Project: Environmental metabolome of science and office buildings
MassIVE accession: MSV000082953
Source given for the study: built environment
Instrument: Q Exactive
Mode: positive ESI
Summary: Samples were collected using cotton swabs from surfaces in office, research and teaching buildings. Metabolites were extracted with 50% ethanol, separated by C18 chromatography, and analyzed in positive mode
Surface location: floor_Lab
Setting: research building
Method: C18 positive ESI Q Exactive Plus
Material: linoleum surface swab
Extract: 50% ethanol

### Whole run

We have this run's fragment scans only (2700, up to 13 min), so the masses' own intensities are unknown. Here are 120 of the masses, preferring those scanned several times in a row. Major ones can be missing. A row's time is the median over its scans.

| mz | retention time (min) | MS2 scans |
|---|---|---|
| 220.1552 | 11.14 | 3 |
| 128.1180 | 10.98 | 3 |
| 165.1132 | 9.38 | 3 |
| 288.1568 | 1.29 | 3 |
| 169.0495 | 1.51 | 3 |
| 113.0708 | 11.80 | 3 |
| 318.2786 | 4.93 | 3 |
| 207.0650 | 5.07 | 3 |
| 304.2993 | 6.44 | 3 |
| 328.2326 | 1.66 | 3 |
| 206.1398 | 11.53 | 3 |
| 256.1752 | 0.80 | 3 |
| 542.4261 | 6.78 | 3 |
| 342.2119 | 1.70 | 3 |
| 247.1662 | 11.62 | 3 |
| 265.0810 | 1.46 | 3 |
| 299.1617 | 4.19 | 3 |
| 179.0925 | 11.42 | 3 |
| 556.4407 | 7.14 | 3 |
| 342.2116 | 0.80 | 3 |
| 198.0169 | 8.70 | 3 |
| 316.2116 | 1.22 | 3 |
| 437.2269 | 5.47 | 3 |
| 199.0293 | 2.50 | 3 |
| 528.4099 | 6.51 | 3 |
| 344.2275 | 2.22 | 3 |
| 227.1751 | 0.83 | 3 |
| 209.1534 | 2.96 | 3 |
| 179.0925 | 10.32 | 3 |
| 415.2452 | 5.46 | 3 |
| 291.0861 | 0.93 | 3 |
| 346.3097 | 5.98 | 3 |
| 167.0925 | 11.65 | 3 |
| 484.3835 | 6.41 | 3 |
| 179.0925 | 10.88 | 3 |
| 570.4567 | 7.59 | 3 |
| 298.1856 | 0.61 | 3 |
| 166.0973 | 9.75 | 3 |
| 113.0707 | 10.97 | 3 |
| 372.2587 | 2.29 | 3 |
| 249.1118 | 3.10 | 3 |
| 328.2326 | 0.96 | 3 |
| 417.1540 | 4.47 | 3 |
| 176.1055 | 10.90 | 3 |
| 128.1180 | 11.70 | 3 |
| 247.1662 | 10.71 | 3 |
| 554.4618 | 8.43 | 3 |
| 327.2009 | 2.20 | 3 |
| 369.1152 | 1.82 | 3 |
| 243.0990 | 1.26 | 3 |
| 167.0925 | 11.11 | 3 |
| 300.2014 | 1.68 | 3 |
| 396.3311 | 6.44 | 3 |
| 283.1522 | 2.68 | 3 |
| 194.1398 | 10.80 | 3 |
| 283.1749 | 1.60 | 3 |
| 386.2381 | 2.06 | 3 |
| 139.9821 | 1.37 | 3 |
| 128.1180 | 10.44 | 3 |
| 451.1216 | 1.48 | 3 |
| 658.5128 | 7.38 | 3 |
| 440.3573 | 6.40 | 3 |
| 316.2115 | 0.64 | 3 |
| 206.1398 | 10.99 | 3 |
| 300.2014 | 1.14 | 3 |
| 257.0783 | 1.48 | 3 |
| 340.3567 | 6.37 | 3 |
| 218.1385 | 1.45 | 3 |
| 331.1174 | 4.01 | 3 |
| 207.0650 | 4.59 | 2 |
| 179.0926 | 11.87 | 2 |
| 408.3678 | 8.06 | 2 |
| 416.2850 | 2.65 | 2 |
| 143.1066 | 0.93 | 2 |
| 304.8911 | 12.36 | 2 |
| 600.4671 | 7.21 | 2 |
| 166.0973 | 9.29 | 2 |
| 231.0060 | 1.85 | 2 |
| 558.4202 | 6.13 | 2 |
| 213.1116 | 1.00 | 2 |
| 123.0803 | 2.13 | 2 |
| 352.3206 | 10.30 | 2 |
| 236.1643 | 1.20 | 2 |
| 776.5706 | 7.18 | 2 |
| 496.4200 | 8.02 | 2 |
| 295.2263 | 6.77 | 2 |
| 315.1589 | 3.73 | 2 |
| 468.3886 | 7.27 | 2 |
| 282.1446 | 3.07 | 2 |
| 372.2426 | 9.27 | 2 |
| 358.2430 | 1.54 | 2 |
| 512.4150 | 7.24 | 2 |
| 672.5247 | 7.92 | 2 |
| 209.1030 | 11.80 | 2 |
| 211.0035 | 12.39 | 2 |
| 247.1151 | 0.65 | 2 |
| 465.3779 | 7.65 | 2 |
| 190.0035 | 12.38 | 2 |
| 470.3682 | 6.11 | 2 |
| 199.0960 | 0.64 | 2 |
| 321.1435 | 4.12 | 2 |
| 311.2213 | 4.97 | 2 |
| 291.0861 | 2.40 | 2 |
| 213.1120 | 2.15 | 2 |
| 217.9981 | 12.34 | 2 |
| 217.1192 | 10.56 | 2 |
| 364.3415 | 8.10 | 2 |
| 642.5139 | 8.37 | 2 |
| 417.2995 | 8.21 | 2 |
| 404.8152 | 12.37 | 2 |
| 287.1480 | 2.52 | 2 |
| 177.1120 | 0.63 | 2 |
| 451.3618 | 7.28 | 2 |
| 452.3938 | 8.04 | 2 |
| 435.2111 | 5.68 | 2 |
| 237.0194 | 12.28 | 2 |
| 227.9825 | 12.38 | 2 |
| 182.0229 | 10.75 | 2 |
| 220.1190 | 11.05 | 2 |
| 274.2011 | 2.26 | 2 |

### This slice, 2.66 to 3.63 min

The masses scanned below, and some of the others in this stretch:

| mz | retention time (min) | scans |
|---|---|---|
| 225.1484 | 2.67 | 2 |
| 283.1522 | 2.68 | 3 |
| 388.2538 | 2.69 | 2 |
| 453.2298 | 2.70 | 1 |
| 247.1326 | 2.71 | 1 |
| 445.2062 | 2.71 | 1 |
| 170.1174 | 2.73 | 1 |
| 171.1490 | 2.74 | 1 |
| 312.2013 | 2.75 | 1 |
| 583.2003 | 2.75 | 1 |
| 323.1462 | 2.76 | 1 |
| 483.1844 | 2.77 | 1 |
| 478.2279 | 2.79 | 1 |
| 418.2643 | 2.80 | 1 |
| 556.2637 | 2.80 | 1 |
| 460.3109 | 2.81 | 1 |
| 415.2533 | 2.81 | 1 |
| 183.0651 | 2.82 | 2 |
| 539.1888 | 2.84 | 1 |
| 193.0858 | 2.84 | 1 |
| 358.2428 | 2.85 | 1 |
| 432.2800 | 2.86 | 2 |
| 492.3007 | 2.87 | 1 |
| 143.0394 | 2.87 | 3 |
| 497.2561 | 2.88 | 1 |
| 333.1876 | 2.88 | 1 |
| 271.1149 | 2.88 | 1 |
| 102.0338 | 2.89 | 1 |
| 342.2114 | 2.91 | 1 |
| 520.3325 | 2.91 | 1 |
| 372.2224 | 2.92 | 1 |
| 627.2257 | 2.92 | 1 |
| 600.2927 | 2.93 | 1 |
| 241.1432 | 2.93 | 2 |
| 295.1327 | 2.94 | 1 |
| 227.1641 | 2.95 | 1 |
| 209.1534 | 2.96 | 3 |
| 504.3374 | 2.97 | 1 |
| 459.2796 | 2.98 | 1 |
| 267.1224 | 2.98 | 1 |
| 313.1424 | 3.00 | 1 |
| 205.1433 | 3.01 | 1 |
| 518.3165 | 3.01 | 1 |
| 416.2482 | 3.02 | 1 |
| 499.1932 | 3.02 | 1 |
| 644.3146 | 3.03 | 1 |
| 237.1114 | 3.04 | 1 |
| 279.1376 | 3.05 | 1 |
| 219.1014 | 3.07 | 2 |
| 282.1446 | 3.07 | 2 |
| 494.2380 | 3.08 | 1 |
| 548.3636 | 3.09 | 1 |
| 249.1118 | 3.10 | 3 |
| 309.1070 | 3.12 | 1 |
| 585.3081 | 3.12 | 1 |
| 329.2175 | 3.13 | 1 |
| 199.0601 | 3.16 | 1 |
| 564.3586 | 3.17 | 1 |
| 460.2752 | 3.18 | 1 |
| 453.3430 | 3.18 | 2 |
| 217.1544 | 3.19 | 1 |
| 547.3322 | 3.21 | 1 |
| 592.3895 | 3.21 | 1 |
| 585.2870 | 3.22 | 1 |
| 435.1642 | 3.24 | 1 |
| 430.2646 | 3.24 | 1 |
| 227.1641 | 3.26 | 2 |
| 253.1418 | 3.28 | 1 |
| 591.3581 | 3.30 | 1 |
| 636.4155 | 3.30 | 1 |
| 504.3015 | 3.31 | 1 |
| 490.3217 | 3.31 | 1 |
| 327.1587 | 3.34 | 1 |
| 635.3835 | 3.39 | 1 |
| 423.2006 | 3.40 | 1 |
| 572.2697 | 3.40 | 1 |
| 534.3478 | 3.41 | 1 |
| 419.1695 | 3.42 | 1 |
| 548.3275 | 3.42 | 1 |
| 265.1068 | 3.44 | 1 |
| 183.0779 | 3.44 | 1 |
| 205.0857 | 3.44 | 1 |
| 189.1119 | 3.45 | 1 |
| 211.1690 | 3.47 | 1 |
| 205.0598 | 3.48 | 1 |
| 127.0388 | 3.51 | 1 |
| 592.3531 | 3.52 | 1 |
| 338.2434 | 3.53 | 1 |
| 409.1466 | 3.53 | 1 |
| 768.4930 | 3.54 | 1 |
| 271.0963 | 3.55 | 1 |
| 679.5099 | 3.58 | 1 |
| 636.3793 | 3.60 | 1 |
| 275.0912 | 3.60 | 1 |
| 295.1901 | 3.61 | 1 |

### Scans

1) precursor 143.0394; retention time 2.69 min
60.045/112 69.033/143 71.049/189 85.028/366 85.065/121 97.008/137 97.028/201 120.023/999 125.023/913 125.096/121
Small ions: 71.049 C4H7O+, 69.033 C4H5O+. Formula: undetermined. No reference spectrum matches.

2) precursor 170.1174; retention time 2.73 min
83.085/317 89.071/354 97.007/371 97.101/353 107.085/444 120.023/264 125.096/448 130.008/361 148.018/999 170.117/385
Composition C9H16NO2+; not identified further. Estimated probability 1.00.
Assigned peaks: 83.085 C6H11+ (loss of C3H5NO2); 97.101 C7H13+ (loss of C2H3NO2); 107.085 C8H11+ (loss of CH5NO2); 125.096 C8H13O+ (loss of CH3NO); 170.117 C9H16NO2+ precursor

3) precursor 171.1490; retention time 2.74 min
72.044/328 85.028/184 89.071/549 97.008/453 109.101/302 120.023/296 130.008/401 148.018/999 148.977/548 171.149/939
Composition C9H19N2O+; not identified further. This scan alone may not settle the call. Much of the strong signal is not assigned to this ion.

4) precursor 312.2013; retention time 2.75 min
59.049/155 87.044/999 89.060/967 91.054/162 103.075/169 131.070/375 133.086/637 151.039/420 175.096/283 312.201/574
Likely formula C13H26O7 ([M+NH4]+, ion C13H30NO7+). Estimated probability 0.77.
Structure candidates for C13H26O7 [M+NH4]+, most likely first: COCCOCCOCCOCCOCCC(=O)OC (0.29); OCCOCCOCCOCCOCCOCC1CO1 (0.04); COCCOCCOCCOCCOCCOCC=O (0.04); not listed (0.63)
Assigned peaks: 59.049 C3H7O+; 87.044 C4H7O2+; 89.060 C4H9O2+; 91.054 C7H7+; 103.075 C5H11O2+; 131.070 C6H11O3+; 133.086 C6H13O3+; 151.039 C8H7O3+; 312.201 C13H30NO7+ precursor

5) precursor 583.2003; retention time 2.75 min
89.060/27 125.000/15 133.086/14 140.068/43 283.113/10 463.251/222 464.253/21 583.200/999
Small ions: 133.086 C6H13O3+, 89.060 C4H9O2+. Formula: undetermined. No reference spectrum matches.

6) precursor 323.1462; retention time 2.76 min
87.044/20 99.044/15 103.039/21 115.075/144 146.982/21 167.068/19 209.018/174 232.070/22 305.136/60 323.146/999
Tentative composition C15H24NaO6+. This scan alone may not settle the call. Estimated probability 0.80.
Assigned peaks: 87.044 C4H7O2+; 99.044 C5H7O2+; 103.039 C4H7O3+; 115.075 C6H11O2+; 167.068 C7H12NaO3+; 305.136 C15H22NaO5+ (loss of H2O); 323.146 C15H24NaO6+ precursor

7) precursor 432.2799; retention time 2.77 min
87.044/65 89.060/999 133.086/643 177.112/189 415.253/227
Likely Nonaethylene glycol, OCCOCCOCCOCCOCCOCCOCCOCCOCCO (C18H38O10, [M+NH4]+). Estimated probability 0.88.
Structure candidates for C18H38O10 [M+NH4]+, most likely first: Nonaethylene glycol, OCCOCCOCCOCCOCCOCCOCCOCCOCCO (0.88); not listed (0.12)
Assigned peaks: 87.044 C4H7O2+; 89.060 C4H9O2+ from *CCOCCO; 133.086 C6H13O3+ from *CCOCCOCCO; 177.112 C8H17O4+ from *CCOCCOCCOCCO; 415.253 C18H39O10+ (loss of NH3)

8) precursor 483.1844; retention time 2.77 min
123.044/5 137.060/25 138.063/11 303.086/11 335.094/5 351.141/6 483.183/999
Likely formula C21H32O11 ([M+Na]+, ion C21H32NaO11+). This scan alone may not settle the call. Estimated probability 0.77.
Assigned peaks: 123.044 C7H7O2+; 137.060 C8H9O2+; 335.094 C11H20NaO10+; 351.141 C16H24NaO7+; 483.183 C21H32NaO11+ precursor

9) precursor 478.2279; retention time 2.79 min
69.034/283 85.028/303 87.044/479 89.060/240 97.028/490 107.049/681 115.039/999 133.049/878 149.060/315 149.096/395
Appears at about the same time as scan 8, and the two masses fit one molecule, C21H32O11, as [M+Na]+ there and [M+NH4]+ here. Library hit: CC(CCc1ccc(O)cc1)OC1OC(COC2OCC(O)(CO)C2O)C(O)C(O)C1O; C21H32O11; [M+NH4]+. Isomers are not excluded.
Assigned peaks: 69.034 C4H5O+; 85.028 C4H5O2+; 87.044 C4H7O2+; 97.028 C5H5O2+; 107.049 C7H7O+; 115.039 C5H7O3+; 133.049 C5H9O4+; 149.060 C9H9O2+; 149.096 C10H13O+

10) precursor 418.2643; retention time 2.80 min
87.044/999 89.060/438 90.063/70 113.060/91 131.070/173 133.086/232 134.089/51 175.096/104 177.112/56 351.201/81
Tentatively COC(O)COCCOCCOCCOCCOCCOCCOCCO or a related isomer (C17H36O10, [M+NH4]+). Estimated probability 0.50.
Structure candidates for C17H36O10 [M+NH4]+, most likely first: COC(O)COCCOCCOCCOCCOCCOCCOCCO (0.17); not listed (0.83)
Assigned peaks: 87.044 C4H7O2+; 89.060 C4H9O2+; 113.060 C6H9O2+; 131.070 C6H11O3+; 133.086 C6H13O3+; 175.096 C8H15O4+; 177.112 C8H17O4+; 351.201 C16H31O8+

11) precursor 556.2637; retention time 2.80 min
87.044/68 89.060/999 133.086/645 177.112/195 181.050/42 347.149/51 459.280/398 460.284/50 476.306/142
Tentatively O=S(=O)(O)OCCOCCOCCOCCOCCOCCOCCOCCOCCOCCO (C20H42O14S, [M+NH4]+). Estimated probability 0.65.
Structure candidates for C20H42O14S [M+NH4]+, most likely first: O=S(=O)(O)OCCOCCOCCOCCOCCOCCOCCOCCOCCOCCO (0.65); not listed (0.35)
Assigned peaks: 87.044 C4H7O2+; 89.060 C4H9O2+; 133.086 C6H13O3+; 177.112 C8H17O4+; 181.050 C9H9O4+; 459.280 C20H43O11+ (loss of H3NO3S)

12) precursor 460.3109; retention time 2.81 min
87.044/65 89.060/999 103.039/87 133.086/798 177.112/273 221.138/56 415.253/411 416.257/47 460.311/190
Tentatively PEG-10EO, CCOCCOCCOCCOCCOCCOCCOCCOCCOCCO (C20H42O10, [M+NH4]+). Estimated probability 0.55.
Structure candidates for C20H42O10 [M+NH4]+, most likely first: PEG-10EO, CCOCCOCCOCCOCCOCCOCCOCCOCCOCCO (0.55); not listed (0.45)
Assigned peaks: 87.044 C4H7O2+; 89.060 C4H9O2+; 103.039 C4H7O3+; 133.086 C6H13O3+; 177.112 C8H17O4+; 221.138 C10H21O5+; 415.253 C18H39O10+ (loss of C2H7N); 460.311 C20H46NO10+ precursor

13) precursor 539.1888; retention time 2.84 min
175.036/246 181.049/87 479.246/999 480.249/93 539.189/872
Tentative composition C27H32NaO10+. This scan alone may not settle the call.

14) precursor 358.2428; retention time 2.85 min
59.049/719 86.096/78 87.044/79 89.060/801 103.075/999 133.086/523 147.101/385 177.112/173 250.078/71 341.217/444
Likely COCCOCCOCCOCCOCCOCCOCCO (C15H32O8, [M+NH4]+). Estimated probability 0.74. Class: Organooxygen compounds.
Structure candidates for C15H32O8 [M+NH4]+, most likely first: COCCOCCOCCOCCOCCOCCOCCO (0.74); not listed (0.26)
Assigned peaks: 59.049 C3H7O+; 87.044 C4H7O2+; 89.060 C4H9O2+; 103.075 C5H11O2+ from *CCOCCOC; 133.086 C6H13O3+; 147.101 C7H15O3+ from *CCOCCOCCOC; 177.112 C8H17O4+; 341.217 C15H33O8+ (loss of NH3)

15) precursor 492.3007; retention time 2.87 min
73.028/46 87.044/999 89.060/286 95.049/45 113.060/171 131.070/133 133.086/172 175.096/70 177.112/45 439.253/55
Tentatively OCCOCCOCCOCCOCCOOCCOCCOCCOCCOCCO or a related isomer (C20H42O12, [M+NH4]+). Estimated probability 0.52. Class: Organooxygen compounds.
Structure candidates for C20H42O12 [M+NH4]+, most likely first: OCCOCCOCCOCCOCCOOCCOCCOCCOCCOCCO (0.20); not listed (0.80)
Assigned peaks: 73.028 C3H5O2+; 87.044 C4H7O2+; 89.060 C4H9O2+; 95.049 C6H7O+; 113.060 C6H9O2+; 131.070 C6H11O3+; 133.086 C6H13O3+; 175.096 C8H15O4+; 177.112 C8H17O4+; 439.253 C20H39O10+ (loss of 2 H2O + NH3)

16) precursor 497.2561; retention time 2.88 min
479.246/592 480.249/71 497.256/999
Elutes with scan 15, and the two masses fit one molecule, C20H42O12, as [M+NH4]+ there and [M+Na]+ here. Tentatively OCCOCCOCCOCCOCCOOCCOCCOCCOCCOCCO or a related isomer (C20H42O12, [M+Na]+). This ion alone may not settle the call. Estimated probability 0.52.
Assigned peaks: 479.246 C20H40NaO11+ (loss of H2O); 497.256 C20H42NaO12+ precursor

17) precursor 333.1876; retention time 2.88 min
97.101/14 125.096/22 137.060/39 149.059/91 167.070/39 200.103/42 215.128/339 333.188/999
Likely formula C14H30O7 ([M+Na]+, ion C14H30NaO7+). This ion alone may not settle the call. Estimated probability 0.83.
Assigned peaks: 97.101 C7H13+; 125.096 C8H13O+; 137.060 C8H9O2+; 149.059 C9H9O2+; 167.070 C9H11O3+; 215.128 C11H19O4+; 333.188 C14H30NaO7+ precursor

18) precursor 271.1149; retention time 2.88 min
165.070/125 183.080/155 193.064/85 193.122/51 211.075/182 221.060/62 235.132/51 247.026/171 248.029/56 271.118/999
Formula: undetermined. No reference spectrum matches.

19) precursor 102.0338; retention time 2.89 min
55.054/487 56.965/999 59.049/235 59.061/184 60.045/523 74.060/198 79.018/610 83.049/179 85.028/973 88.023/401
Formula: undetermined. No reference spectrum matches.

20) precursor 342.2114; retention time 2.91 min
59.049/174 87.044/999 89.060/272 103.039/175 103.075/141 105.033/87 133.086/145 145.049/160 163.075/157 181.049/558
Likely formula C14H28O8 ([M+NH4]+, ion C14H32NO8+). Estimated probability 0.96.
Structure candidates for C14H28O8 [M+NH4]+, most likely first: formylmethyl hexaethylene glycol, O=CCOCCOCCOCCOCCOCCOCCO (0.16); not listed (0.84)
Assigned peaks: 59.049 C3H7O+; 87.044 C4H7O2+; 89.060 C4H9O2+; 103.039 C4H7O3+; 103.075 C5H11O2+; 105.033 C7H5O+; 133.086 C6H13O3+; 145.049 C6H9O4+; 163.075 C10H11O2+; 181.049 C9H9O4+

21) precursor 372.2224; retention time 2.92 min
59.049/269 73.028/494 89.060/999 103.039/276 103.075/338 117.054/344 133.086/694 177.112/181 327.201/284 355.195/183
Likely formula C15H30O9 ([M+NH4]+, ion C15H34NO9+). Estimated probability 0.93.
Structure candidates for C15H30O9 [M+NH4]+, most likely first: O=COCCOCCOCCOCCOCCOCCOCCO (in silico) (0.22); O=C(O)CCOCCOCCOCCOCCOCCOCCO (0.05); not listed (0.73)
Assigned peaks: 59.049 C3H7O+; 73.028 C3H5O2+; 89.060 C4H9O2+; 103.039 C4H7O3+; 103.075 C5H11O2+; 117.054 C5H9O3+; 133.086 C6H13O3+; 177.112 C8H17O4+; 327.201 C14H31O8+ (loss of CH3NO); 355.195 C15H31O9+ (loss of NH3)

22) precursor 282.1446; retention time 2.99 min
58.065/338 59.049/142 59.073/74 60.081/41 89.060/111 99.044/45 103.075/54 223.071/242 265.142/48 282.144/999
Precursor loses C3H9N to 223.071. Candidate ion formulas, none certain: C13H20N3O4+, score 0.78. Top candidate: [M+H]+ of C13H19N3O4. If C13H20N3O4+: assigned product ions: 223.071 C10H11N2O4+, 103.075 C5H11O2+, 99.044 C5H7O2+, 89.060 C4H9O2+, 60.081 C3H10N+, 59.049 C3H7O+, 58.065 C3H8N+. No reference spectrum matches.

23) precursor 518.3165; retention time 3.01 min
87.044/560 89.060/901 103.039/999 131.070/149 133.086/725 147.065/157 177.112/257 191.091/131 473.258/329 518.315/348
Likely formula C22H44O12 ([M+NH4]+, ion C22H48NO12+). Estimated probability 0.93. Class: Carboxylic acids and derivatives.
Structure candidates for C22H44O12 [M+NH4]+, most likely first: CCOC(=O)COCCOCCOCCOCCOCCOCCOCCOCCOCCO (in silico) (0.20); COC(=O)CCOCCOCCOCCOCCOCCOCCOCCOCCOCCO (0.03); not listed (0.77)
Assigned peaks: 87.044 C4H7O2+; 89.060 C4H9O2+; 103.039 C4H7O3+; 131.070 C6H11O3+; 133.086 C6H13O3+; 147.065 C6H11O4+; 177.112 C8H17O4+; 191.091 C8H15O5+; 473.258 C20H41O12+ (loss of C2H7N); 518.315 C22H48NO12+ precursor

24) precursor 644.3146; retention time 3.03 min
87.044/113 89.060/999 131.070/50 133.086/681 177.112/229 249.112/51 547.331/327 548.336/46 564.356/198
Tentatively O=S(=O)(O)OCCOCCOCCOCCOCCOCCOCCOCCOCCOCCOCCOCCO (C24H50O16S, [M+NH4]+). Estimated probability 0.64.
Structure candidates for C24H50O16S [M+NH4]+, most likely first: O=S(=O)(O)OCCOCCOCCOCCOCCOCCOCCOCCOCCOCCOCCOCCO (0.64); not listed (0.36)
Assigned peaks: 87.044 C4H7O2+; 89.060 C4H9O2+; 131.070 C6H11O3+; 133.086 C6H13O3+; 177.112 C8H17O4+; 249.112 C14H17O4+; 547.331 C24H51O13+ (loss of H3NO3S)

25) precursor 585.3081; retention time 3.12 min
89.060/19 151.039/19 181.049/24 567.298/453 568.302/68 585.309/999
Precursor loses H2O to 567.298. Candidate ion formulas, none certain: C37H42N2NaO3+, score 0.23; C33H46ClN2O5+, score 0.16. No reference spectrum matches.

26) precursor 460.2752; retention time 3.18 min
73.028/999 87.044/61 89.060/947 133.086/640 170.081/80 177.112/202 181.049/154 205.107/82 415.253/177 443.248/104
Likely formula C19H38O11 ([M+NH4]+, ion C19H42NO11+). Estimated probability 0.95. Class: Carboxylic acids and derivatives.
Structure candidates for C19H38O11 [M+NH4]+, most likely first: O=COCCOCCOCCOCCOCCOCCOCCOCCOCCO (in silico) (0.21); not listed (0.79)
Assigned peaks: 73.028 C3H5O2+; 87.044 C4H7O2+; 89.060 C4H9O2+; 133.086 C6H13O3+; 170.081 C8H12NO3+; 177.112 C8H17O4+; 181.049 C9H9O4+; 205.107 C9H17O5+; 415.253 C18H39O10+ (loss of CH3NO); 443.248 C19H39O11+ (loss of NH3)

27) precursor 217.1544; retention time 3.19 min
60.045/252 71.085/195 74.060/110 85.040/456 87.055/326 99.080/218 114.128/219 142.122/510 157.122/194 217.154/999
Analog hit: prima-1 | O=C1C2CCN(CC2)C1(CO)CO | [M+NH4]+ | delta +14.0157 | +CH2. That gives C10H17NO3 ([M+NH4]+). Reads as one more CH2 (methylated form or homolog). The formula is firmer than the structure.
Assigned peaks: 60.045 C2H6NO+; 71.085 C5H11+; 74.060 C3H8NO+; 85.040 C3H5N2O+; 87.055 C3H7N2O+; 99.080 C6H11O+; 114.128 C7H16N+; 142.122 C8H16NO+ (loss of C2H5NO2); 157.122 C9H17O2+ (loss of CH4N2O); 217.154 C10H21N2O3+ precursor

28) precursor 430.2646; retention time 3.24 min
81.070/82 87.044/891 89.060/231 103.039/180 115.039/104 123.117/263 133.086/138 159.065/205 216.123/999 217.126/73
Tentative composition C18H40NO10+. This scan alone may not settle the call. Estimated probability 0.89.
Assigned peaks: 81.070 C6H9+; 87.044 C4H7O2+; 89.060 C4H9O2+; 103.039 C4H7O3+; 115.039 C5H7O3+; 123.117 C9H15+; 133.086 C6H13O3+; 159.065 C7H11O4+; 216.123 C10H18NO4+

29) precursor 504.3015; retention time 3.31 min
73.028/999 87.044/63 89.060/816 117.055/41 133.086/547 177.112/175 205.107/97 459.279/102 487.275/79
Likely formula C21H42O12 ([M+NH4]+, ion C21H46NO12+). Estimated probability 0.93. Class: Carboxylic acids and derivatives.
Assigned peaks: 73.028 C3H5O2+; 87.044 C4H7O2+; 89.060 C4H9O2+; 117.055 C5H9O3+; 133.086 C6H13O3+; 177.112 C8H17O4+; 205.107 C9H17O5+; 459.279 C20H43O11+ (loss of CH3NO); 487.275 C21H43O12+ (loss of NH3)

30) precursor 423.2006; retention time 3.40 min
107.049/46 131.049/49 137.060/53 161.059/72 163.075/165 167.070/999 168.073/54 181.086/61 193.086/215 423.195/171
Composition C22H31O8+; not identified further. Estimated probability 1.00.
Assigned peaks: 107.049 C7H7O+; 131.049 C9H7O+; 137.060 C8H9O2+; 161.059 C10H9O2+; 163.075 C10H11O2+; 167.070 C9H11O3+; 181.086 C10H13O3+; 193.086 C11H13O3+

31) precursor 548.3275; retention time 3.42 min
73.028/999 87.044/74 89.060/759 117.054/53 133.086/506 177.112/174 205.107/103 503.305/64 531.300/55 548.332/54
Likely formula C23H46O13 ([M+NH4]+, ion C23H50NO13+). Estimated probability 0.88.
Structure candidates for C23H46O13 [M+NH4]+, most likely first: O=COCCOCCOCCOCCOCCOCCOCCOCCOCCOCCOCCO (in silico) (0.20); not listed (0.80)
Assigned peaks: 73.028 C3H5O2+; 87.044 C4H7O2+; 89.060 C4H9O2+; 117.054 C5H9O3+; 133.086 C6H13O3+; 177.112 C8H17O4+; 205.107 C9H17O5+; 503.305 C22H47O12+ (loss of CH3NO); 531.300 C23H47O13+ (loss of NH3); 548.332 C23H50NO13+ precursor

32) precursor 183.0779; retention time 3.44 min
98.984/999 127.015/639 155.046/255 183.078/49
Best structure, with high confidence: Triethyl phosphate, CCOP(=O)(OCC)OCC (C6H15O4P, [M+H]+). Estimated probability 0.98.
Structure candidates for C6H15O4P [M+H]+, most likely first: Triethyl phosphate, CCOP(=O)(OCC)OCC (0.98); not listed (0.02)
Assigned peaks: 98.984 H4O4P+ (loss of C6H12); 127.015 C2H8O4P+ (loss of C4H8); 155.046 C4H12O4P+ (loss of C2H4); 183.078 C6H16O4P+ precursor

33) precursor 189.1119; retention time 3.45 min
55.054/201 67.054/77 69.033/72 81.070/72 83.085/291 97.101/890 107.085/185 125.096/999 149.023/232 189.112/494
Composition C9H17O4+; not identified further. Possibly formed in the source. Estimated probability 1.00.
Assigned peaks: 55.054 C4H7+; 67.054 C5H7+; 69.033 C4H5O+; 81.070 C6H9+; 83.085 C6H11+; 97.101 C7H13+ (loss of C2H4O4); 107.085 C8H11+; 125.096 C8H13O+ (loss of CH2O2 + H2O); 189.112 C9H17O4+ precursor

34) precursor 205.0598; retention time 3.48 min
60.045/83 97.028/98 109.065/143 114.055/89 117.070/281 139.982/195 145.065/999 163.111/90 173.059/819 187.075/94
Appears at about the same time as scan 32, and together they fit one molecule, C6H15O4P, as [M+H]+ there and [M+Na]+ here. That would make the ion C6H15NaO4P+.

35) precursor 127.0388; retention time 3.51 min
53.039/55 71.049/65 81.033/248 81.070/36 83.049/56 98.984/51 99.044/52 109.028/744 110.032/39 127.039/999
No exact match. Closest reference: 3,4-dihydroxyphenylglycol, OCC(O)c1ccc(O)c(O)c1 ([M+H-H2O]+ 153.0546), shifted by -26.0157 (-C2H2). That gives C6H7O3+. The formula is firmer than the structure.
Assigned peaks: 53.039 C4H5+ (loss of C2H2O3); 71.049 C4H7O+ (loss of C2O2); 81.033 C5H5O+ (loss of CH2O2); 83.049 C5H7O+ (loss of CO2); 99.044 C5H7O2+ (loss of CO); 109.028 C6H5O2+ (loss of H2O); 127.039 C6H7O3+ precursor

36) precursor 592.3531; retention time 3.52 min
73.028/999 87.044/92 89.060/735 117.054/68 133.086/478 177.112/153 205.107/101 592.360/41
Likely formula C25H50O14 ([M+NH4]+, ion C25H54NO14+). Estimated probability 0.98. Class: Carboxylic acids and derivatives.
Structure candidates for C25H50O14 [M+NH4]+, most likely first: O=COCCOCCOCCOCCOCCOCCOCCOCCOCCOCCOCCOCCO (in silico) (0.19); COC(=O)COCCOCCOCCOCCOCCOCCOCCOCCOCCOCCOCCO (0.05); O=C(O)CCOCCOCCOCCOCCOCCOCCOCCOCCOCCOCCOCCO (0.04); not listed (0.72)
Assigned peaks: 73.028 C3H5O2+; 87.044 C4H7O2+; 89.060 C4H9O2+; 117.054 C5H9O3+; 133.086 C6H13O3+; 177.112 C8H17O4+; 205.107 C9H17O5+; 592.360 C25H54NO14+ precursor

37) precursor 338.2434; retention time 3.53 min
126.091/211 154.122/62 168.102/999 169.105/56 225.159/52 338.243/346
Likely formula C18H31N3O3 ([M+H]+, ion C18H32N3O3+). Estimated probability 0.74.
Structure candidates for C18H31N3O3 [M+H]+, most likely first: CC(=O)N1CCCCC1CC(=O)N1CC(C)C(N2CCOCC2)C1 (0.20); O=C(CCN1CCCCCC1=O)NCC1CC2(CCNCC2)CO1 (0.07); not listed (0.73)
Assigned peaks: 126.091 C7H12NO+; 154.122 C9H16NO+; 168.102 C9H14NO2+; 225.159 C12H21N2O2+; 338.243 C18H32N3O3+ precursor

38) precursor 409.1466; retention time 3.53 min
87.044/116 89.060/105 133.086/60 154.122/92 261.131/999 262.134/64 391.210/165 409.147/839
Small ions: 154.122 C9H16NO+, 133.086 C6H13O3+, 89.060 C4H9O2+, 87.044 C4H7O2+. Formula: undetermined. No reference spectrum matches.

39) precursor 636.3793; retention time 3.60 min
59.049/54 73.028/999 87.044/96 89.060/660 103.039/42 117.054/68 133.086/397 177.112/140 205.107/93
Likely formula C27H54O15 ([M+NH4]+, ion C27H58NO15+). Estimated probability 0.98. Class: Carboxylic acids and derivatives.
Structure candidates for C27H54O15 [M+NH4]+, most likely first: O=C(O)CCOCCOCCOCCOCCOCCOCCOCCOCCOCCOCCOCCOCCO (0.16); O=COCCOCCOCCOCCOCCOCCOCCOCCOCCOCCOCCOCCOCCO (in silico) (0.11); COC(=O)COCCOCCOCCOCCOCCOCCOCCOCCOCCOCCOCCOCCO (0.07); not listed (0.66)
Assigned peaks: 59.049 C3H7O+; 73.028 C3H5O2+; 87.044 C4H7O2+; 89.060 C4H9O2+; 103.039 C4H7O3+; 117.054 C5H9O3+; 133.086 C6H13O3+; 177.112 C8H17O4+; 205.107 C9H17O5+

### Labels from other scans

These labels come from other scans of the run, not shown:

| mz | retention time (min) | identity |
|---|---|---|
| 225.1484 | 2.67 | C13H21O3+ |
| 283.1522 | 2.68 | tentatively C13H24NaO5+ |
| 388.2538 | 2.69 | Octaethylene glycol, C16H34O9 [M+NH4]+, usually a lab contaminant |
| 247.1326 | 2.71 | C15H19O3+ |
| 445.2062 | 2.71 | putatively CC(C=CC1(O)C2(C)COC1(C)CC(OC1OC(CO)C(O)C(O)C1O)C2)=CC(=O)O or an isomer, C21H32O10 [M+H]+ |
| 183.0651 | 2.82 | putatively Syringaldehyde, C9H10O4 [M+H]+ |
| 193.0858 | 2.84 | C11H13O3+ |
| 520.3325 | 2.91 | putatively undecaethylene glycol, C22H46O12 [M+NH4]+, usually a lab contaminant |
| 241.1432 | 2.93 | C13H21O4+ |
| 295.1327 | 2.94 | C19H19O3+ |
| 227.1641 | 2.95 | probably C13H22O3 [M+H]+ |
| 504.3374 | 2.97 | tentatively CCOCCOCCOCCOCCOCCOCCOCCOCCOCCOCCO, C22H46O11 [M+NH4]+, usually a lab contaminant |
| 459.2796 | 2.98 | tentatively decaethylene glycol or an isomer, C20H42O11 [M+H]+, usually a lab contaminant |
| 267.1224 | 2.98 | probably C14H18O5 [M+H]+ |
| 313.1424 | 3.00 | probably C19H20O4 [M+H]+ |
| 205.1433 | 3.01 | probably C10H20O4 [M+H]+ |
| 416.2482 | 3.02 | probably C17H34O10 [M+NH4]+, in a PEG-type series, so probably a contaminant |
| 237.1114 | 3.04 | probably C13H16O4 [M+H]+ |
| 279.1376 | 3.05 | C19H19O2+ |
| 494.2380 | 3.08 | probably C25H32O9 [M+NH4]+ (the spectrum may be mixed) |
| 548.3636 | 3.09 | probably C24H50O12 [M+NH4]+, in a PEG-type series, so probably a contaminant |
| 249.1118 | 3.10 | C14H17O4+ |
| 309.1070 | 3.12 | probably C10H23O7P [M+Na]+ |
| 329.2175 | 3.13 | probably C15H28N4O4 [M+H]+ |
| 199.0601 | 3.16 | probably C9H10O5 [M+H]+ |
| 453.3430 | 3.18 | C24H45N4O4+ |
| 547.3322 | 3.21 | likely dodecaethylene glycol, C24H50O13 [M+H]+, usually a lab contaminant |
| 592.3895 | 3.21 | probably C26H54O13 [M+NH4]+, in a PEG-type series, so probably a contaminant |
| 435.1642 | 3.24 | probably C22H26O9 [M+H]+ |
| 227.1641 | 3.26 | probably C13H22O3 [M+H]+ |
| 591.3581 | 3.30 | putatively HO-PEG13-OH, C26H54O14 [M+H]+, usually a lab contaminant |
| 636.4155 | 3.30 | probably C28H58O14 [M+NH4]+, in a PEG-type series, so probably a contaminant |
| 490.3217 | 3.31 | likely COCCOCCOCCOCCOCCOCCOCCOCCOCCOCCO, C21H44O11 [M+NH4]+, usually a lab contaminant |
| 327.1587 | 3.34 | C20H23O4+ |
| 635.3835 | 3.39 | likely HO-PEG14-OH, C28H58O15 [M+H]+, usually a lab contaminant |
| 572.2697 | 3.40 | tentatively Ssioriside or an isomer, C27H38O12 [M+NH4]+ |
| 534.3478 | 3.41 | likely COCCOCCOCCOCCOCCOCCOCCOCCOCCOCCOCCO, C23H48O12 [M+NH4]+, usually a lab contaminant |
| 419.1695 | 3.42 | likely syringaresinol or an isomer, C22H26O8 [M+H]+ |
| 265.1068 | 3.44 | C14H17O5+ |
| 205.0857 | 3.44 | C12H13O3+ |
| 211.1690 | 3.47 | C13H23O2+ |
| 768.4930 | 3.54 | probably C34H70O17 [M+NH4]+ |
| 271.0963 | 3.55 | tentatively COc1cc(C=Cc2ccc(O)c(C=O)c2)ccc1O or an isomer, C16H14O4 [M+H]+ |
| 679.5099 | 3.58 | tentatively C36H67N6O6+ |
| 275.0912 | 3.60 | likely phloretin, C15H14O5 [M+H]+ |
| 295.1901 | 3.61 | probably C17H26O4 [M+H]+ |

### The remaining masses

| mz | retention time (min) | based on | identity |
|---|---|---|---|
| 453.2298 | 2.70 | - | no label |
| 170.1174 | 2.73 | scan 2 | C9H16NO2+ |
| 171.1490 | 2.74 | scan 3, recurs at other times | probably C9H19N2O+ (the spectrum may be mixed) (perhaps background, or a peak's tail) |
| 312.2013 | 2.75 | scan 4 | probably C13H26O7 [M+NH4]+ |
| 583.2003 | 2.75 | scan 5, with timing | probably [M+2Na-H]+ of the molecule that gives 556.2637 (tentatively O=S(=O)(O)OCCOCCOCCOCCOCCOCCOCCOCCOCCOCCO), usually a lab contaminant |
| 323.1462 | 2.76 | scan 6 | tentatively C15H24NaO6+ |
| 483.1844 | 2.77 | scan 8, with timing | probably [M+Na]+ of the molecule that gives 478.2279 (C21H32O11) |
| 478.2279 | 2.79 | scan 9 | putatively CC(CCc1ccc(O)cc1)OC1OC(COC2OCC(O)(CO)C2O)C(O)C(O)C1O or an isomer, C21H32O11 [M+NH4]+ |
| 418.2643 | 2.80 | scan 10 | tentatively COC(O)COCCOCCOCCOCCOCCOCCOCCO or an isomer, C17H36O10 [M+NH4]+, usually a lab contaminant |
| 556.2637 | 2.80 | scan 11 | tentatively O=S(=O)(O)OCCOCCOCCOCCOCCOCCOCCOCCOCCOCCO, C20H42O14S [M+NH4]+, usually a lab contaminant |
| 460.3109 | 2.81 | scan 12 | tentatively PEG-10EO, C20H42O10 [M+NH4]+, usually a lab contaminant |
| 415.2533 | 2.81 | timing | probably [M+H]+ of the molecule that gives 432.2800 (likely Nonaethylene glycol), usually a lab contaminant |
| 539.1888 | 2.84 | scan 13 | tentatively C27H32NaO10+ |
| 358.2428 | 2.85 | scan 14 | likely COCCOCCOCCOCCOCCOCCOCCO, C15H32O8 [M+NH4]+, usually a lab contaminant |
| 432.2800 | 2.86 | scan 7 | likely Nonaethylene glycol, C18H38O10 [M+NH4]+, usually a lab contaminant |
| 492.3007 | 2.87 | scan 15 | tentatively OCCOCCOCCOCCOCCOOCCOCCOCCOCCOCCO or an isomer, C20H42O12 [M+NH4]+, usually a lab contaminant |
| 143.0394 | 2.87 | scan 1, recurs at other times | no label (perhaps background, or a peak's tail) |
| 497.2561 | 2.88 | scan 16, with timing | probably [M+Na]+ of the molecule that gives 492.3007 (tentatively OCCOCCOCCOCCOCCOOCCOCCOCCOCCOCCO or an isomer), usually a lab contaminant |
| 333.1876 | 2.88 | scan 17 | probably C14H30O7 [M+Na]+ |
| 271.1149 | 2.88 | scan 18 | no label |
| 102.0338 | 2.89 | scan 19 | no label |
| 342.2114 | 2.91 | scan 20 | probably C14H28O8 [M+NH4]+ |
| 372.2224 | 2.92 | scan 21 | probably C15H30O9 [M+NH4]+, in a PEG-type series, so probably a contaminant |
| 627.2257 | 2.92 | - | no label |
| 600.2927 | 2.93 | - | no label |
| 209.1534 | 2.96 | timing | probably [M+H-H2O]+ of the molecule that gives 227.1641 (C13H22O3) |
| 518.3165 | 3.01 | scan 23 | probably C22H44O12 [M+NH4]+ |
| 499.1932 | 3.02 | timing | probably [M+Na]+ of the molecule that gives 494.2380 (C25H32O9) |
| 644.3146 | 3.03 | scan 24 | tentatively O=S(=O)(O)OCCOCCOCCOCCOCCOCCOCCOCCOCCOCCOCCOCCO, C24H50O16S [M+NH4]+, usually a lab contaminant |
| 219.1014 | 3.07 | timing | probably [M+H-H2O]+ of the molecule that gives 237.1114 (C13H16O4) |
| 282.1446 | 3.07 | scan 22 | no label |
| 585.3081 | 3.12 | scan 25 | no label |
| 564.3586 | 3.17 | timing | probably [M+NH4]+ of the molecule that gives 547.3322 (likely dodecaethylene glycol), usually a lab contaminant |
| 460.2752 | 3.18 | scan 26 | probably C19H38O11 [M+NH4]+, in a PEG-type series, so probably a contaminant |
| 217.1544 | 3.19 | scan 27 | probably C10H17NO3 [M+NH4]+ |
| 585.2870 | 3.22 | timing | probably [M+K]+ of the molecule that gives 547.3322 (likely dodecaethylene glycol), usually a lab contaminant |
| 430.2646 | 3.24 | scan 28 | tentatively C18H40NO10+ |
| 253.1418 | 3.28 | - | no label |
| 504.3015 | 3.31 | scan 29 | probably C21H42O12 [M+NH4]+, in a PEG-type series, so probably a contaminant |
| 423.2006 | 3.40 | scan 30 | C22H31O8+ |
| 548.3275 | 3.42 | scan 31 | probably C23H46O13 [M+NH4]+, in a PEG-type series, so probably a contaminant |
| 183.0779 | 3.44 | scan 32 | Triethyl phosphate, C6H15O4P [M+H]+, usually a lab contaminant |
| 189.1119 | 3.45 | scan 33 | C9H17O4+ |
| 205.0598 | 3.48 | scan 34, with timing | probably [M+Na]+ of the molecule that gives 183.0779 (Triethyl phosphate), usually a lab contaminant |
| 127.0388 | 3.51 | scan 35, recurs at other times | C6H7O3+ (perhaps background, or a peak's tail) |
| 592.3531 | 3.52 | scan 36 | probably C25H50O14 [M+NH4]+, in a PEG-type series, so probably a contaminant |
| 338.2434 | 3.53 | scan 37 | probably C18H31N3O3 [M+H]+ |
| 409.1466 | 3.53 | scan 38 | no label |
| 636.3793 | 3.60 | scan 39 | probably C27H54O15 [M+NH4]+, in a PEG-type series, so probably a contaminant |

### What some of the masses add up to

- At 2.79 min, 2 masses probably come from one molecule, putatively CC(CCc1ccc(O)cc1)OC1OC(COC2OCC(O)(CO)C2O)C(O)C(O)C1O or an isomer (C21H32O11): 478.2279 [M+NH4]+ and 483.1844 [M+Na]+.
- At 2.80 min, 2 masses probably come from one molecule, tentatively O=S(=O)(O)OCCOCCOCCOCCOCCOCCOCCOCCOCCOCCO (C20H42O14S), usually a lab contaminant: 556.2637 [M+NH4]+ and 583.2003 [M+2Na-H]+.
- At 2.86 min, 2 masses probably come from one molecule, likely Nonaethylene glycol (C18H38O10), usually a lab contaminant: 432.2800 [M+NH4]+ and 415.2533 [M+H]+.
- At 2.87 min, 2 masses probably come from one molecule, tentatively OCCOCCOCCOCCOCCOOCCOCCOCCOCCOCCO or an isomer (C20H42O12), usually a lab contaminant: 492.3007 [M+NH4]+ and 497.2561 [M+Na]+.
- At 2.95 min, 2 masses probably come from one molecule, C13H22O3: 227.1641 [M+H]+ and 209.1534 [M+H-H2O]+.
- At 3.04 min, 2 masses probably come from one molecule, C13H16O4: 237.1114 [M+H]+ and 219.1014 [M+H-H2O]+.
- At 3.08 min, 2 masses probably come from one molecule, C25H32O9: 494.2380 [M+NH4]+ and 499.1932 [M+Na]+.
- At 3.21 min, 3 masses probably come from one molecule, likely dodecaethylene glycol (C24H50O13), usually a lab contaminant: 547.3322 [M+H]+, 564.3586 [M+NH4]+ and 585.2870 [M+K]+.
- At 3.44 min, 2 masses probably come from one molecule, Triethyl phosphate (C6H15O4P), usually a lab contaminant: 183.0779 [M+H]+ and 205.0598 [M+Na]+.